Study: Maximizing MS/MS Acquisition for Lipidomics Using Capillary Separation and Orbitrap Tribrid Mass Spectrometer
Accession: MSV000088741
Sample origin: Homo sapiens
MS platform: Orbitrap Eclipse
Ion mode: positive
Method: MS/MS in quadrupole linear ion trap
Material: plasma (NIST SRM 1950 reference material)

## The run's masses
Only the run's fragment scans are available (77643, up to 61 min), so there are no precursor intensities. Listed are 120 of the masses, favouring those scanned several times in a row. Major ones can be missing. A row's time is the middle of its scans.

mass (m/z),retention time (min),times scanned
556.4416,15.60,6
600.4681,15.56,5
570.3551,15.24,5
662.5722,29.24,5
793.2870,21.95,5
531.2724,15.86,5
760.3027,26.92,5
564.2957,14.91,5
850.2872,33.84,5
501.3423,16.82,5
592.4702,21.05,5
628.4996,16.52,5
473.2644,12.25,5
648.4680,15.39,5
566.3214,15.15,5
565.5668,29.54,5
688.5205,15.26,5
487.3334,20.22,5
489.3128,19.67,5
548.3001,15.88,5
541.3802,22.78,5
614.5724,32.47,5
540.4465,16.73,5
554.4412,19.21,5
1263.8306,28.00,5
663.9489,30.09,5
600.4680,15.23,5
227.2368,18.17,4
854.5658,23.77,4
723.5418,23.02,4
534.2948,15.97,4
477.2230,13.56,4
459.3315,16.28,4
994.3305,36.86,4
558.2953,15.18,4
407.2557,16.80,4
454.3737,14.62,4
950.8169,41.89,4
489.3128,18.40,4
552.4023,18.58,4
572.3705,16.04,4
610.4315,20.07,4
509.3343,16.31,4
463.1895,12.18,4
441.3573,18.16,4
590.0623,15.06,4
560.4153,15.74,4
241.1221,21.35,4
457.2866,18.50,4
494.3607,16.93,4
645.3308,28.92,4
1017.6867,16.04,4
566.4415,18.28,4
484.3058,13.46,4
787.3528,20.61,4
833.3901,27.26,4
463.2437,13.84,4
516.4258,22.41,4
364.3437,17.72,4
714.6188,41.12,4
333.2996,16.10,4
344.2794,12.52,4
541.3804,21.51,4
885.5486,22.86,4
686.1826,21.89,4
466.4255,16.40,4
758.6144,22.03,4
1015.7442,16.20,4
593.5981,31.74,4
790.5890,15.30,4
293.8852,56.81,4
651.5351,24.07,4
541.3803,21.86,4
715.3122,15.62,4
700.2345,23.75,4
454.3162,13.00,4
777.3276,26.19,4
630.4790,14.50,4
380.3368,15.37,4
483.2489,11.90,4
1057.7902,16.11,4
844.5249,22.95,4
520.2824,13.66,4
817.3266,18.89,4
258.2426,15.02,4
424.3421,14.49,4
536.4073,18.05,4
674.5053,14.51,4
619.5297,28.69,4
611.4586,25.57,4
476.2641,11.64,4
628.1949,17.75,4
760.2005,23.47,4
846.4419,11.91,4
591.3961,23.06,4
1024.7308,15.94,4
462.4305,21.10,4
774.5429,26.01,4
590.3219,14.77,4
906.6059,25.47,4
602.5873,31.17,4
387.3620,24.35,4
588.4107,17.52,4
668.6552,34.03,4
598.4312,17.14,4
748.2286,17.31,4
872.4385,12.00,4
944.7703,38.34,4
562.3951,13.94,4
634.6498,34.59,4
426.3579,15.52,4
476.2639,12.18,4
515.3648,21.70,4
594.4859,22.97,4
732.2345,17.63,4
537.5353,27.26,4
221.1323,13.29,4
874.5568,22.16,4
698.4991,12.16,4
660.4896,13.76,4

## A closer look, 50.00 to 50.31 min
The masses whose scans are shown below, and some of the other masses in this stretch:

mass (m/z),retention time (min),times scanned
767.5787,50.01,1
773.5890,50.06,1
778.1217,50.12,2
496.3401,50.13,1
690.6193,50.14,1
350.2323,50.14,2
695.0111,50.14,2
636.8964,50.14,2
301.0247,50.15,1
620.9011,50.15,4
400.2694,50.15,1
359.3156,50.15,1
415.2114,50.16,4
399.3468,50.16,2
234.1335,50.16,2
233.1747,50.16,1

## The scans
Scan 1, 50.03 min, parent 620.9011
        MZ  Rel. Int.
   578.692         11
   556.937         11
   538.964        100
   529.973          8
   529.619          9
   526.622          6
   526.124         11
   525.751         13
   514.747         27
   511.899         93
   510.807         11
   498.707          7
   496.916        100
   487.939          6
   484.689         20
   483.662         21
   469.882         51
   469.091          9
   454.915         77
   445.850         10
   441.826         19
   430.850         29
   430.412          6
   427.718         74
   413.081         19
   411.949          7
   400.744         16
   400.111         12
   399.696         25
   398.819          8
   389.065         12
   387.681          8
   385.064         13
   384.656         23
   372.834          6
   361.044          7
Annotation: Likely inorganic or metal-containing ion.

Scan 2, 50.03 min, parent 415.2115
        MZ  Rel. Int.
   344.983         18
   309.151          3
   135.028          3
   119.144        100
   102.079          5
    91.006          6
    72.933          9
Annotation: Ion formula probably C24H31O6+. This scan alone may not settle the call. Much of the strong signal is not assigned to this ion.

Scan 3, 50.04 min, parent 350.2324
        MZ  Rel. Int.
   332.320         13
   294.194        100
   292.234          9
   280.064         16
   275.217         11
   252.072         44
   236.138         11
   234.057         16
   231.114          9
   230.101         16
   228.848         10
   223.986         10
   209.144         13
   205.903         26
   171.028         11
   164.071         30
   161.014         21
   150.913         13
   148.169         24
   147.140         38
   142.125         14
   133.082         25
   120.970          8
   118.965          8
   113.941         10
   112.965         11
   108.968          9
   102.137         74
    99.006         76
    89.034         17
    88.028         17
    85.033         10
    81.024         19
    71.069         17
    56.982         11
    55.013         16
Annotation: Ion formula probably C20H32NO4+. Much of the strong signal is not assigned to this ion.

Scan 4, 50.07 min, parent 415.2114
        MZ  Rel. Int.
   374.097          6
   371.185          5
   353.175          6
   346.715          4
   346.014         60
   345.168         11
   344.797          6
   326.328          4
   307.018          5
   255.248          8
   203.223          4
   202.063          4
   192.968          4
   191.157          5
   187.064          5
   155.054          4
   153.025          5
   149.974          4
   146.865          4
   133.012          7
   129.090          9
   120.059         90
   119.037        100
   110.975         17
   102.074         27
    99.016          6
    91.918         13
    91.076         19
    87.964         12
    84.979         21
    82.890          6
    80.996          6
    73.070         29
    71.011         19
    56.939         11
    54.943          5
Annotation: Ion formula probably C24H31O6+. This scan alone may not settle the call. Much of the strong signal is not assigned to this ion.

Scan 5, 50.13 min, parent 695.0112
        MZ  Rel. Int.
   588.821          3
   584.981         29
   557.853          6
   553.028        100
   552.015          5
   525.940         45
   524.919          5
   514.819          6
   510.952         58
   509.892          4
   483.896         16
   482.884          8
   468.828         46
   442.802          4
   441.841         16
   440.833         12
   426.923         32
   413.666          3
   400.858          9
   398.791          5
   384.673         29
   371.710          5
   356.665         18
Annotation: Likely inorganic or metal-containing ion.

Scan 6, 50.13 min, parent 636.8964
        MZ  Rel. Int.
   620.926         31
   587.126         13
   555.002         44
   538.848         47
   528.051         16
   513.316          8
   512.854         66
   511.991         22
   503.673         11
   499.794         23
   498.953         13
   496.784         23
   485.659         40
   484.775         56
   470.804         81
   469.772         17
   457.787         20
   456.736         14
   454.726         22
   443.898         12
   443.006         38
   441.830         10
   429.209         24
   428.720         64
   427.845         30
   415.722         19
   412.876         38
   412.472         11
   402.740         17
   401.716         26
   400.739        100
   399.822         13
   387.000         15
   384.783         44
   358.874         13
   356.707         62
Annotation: Likely inorganic or metal-containing ion.

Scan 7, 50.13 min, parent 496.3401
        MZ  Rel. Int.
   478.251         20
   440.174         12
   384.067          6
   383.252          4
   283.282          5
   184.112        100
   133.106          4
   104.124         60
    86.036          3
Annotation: Ion formula probably C24H51NO7P+.
Fragment ions: 184.112 = C13H14N+

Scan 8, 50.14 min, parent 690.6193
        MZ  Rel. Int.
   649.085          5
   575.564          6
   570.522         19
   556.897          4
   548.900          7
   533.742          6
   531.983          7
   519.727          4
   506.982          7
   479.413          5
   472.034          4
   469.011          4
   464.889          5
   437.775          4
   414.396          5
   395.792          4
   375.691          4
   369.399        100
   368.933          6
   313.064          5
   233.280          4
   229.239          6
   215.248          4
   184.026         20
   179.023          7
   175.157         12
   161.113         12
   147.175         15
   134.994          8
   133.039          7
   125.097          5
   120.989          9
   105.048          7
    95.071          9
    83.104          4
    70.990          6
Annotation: Ion formula probably C47H80NO2+. This scan alone may not settle the call.

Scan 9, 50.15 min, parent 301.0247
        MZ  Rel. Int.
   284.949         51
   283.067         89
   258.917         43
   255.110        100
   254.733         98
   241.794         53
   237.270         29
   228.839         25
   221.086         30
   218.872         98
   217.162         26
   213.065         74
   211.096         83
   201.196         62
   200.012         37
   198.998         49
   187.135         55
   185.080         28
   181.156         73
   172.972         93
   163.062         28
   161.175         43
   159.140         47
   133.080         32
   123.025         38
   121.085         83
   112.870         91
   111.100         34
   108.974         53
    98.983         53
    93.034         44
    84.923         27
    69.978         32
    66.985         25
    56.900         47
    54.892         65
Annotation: Formula: undetermined. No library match.

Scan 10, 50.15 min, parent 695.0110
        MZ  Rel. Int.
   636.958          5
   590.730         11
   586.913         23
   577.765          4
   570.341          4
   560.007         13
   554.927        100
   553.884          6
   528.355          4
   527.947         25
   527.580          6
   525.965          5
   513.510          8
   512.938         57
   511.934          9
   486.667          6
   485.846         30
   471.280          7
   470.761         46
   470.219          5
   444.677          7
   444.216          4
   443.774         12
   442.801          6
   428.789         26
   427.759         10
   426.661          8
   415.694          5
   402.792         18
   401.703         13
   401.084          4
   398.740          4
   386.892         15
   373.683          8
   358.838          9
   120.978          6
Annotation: Likely inorganic or metal-containing ion.

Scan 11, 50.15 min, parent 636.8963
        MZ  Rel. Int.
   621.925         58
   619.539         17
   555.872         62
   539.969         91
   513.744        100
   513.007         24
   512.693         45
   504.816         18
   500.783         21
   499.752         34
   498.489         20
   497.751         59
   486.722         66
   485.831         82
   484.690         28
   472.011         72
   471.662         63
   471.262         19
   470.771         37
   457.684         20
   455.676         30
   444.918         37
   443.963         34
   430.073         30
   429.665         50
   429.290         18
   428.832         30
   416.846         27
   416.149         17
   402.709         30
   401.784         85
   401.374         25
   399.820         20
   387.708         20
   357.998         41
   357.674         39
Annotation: Likely inorganic or metal-containing ion.

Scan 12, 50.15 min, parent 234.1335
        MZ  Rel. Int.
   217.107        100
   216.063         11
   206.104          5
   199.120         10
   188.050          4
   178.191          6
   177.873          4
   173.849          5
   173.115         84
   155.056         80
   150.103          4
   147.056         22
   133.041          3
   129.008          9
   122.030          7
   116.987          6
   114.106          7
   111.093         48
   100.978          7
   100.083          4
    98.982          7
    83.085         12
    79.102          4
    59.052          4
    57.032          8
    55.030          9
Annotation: Precursor loses NH3 to 217.107. Formula: undetermined. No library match.

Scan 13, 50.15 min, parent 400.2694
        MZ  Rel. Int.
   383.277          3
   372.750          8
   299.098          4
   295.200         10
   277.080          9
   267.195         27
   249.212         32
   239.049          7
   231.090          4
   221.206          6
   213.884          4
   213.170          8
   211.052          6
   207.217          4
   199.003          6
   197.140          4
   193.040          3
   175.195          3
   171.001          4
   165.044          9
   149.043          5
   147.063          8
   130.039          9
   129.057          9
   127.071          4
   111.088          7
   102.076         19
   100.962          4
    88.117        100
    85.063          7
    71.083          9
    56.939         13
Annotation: Ion formula probably C21H38NO6+. Much of the strong signal is not assigned to this ion.

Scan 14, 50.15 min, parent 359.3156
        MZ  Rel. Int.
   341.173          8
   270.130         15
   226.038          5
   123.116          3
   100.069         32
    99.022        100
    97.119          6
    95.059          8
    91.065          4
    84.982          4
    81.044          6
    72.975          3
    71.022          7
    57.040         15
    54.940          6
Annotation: Ion formula probably C21H43O4+.

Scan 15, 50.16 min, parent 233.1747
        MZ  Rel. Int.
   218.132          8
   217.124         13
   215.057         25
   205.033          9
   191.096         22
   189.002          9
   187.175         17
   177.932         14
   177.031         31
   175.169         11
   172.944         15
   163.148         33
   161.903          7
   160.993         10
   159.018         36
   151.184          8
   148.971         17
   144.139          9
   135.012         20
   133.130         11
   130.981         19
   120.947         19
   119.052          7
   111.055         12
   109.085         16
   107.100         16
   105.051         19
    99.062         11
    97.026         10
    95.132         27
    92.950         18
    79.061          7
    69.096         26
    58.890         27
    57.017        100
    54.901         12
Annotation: Formula: undetermined. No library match.

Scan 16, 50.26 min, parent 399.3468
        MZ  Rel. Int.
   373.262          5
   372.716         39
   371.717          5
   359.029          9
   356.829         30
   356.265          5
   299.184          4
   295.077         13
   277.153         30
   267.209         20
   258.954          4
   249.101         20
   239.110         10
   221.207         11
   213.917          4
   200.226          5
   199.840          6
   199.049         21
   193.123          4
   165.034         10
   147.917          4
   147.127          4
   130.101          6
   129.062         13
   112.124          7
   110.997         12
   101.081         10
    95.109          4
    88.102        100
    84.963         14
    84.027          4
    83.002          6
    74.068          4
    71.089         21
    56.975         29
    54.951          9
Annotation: Ion formula probably C24H47O4+. This scan alone may not settle the call. Much of the strong signal is not assigned to this ion.

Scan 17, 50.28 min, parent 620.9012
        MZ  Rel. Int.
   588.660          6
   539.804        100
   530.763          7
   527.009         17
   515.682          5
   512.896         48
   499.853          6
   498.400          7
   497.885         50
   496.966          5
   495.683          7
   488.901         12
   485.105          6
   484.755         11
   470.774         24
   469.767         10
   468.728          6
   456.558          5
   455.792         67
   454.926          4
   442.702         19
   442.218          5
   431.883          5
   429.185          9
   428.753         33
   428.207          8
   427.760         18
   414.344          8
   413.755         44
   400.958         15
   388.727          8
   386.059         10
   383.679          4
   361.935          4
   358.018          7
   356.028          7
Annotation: Likely inorganic or metal-containing ion.

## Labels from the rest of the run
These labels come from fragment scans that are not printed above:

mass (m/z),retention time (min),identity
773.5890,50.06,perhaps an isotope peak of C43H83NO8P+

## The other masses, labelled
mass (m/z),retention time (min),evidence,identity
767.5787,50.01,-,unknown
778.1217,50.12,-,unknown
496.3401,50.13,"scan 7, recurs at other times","tentatively C24H51NO7P+ (perhaps background, or a peak's tail)"
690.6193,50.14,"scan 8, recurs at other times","tentatively C47H80NO2+ (perhaps background, or a peak's tail)"
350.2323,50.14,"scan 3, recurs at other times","tentatively C20H32NO4+ (the spectrum may be mixed) (perhaps background, or a peak's tail)"
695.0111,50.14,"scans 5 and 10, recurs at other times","probably an inorganic or metal-containing ion (perhaps background, or a peak's tail)"
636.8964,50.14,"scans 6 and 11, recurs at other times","probably an inorganic or metal-containing ion (perhaps background, or a peak's tail)"
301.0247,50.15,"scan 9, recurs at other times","unknown (perhaps background, or a peak's tail)"
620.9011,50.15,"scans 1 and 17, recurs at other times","probably an inorganic or metal-containing ion (perhaps background, or a peak's tail)"
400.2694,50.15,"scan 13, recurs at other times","tentatively C21H38NO6+ (the spectrum may be mixed) (perhaps background, or a peak's tail)"
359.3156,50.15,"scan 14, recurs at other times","tentatively C21H43O4+ (perhaps background, or a peak's tail)"
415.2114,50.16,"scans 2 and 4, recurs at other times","tentatively C24H31O6+ (the spectrum may be mixed) (perhaps background, or a peak's tail)"
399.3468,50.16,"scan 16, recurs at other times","tentatively C24H47O4+ (the spectrum may be mixed) (perhaps background, or a peak's tail)"
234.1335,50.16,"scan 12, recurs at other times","unknown (perhaps background, or a peak's tail)"
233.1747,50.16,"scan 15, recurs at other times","unknown (perhaps background, or a peak's tail)"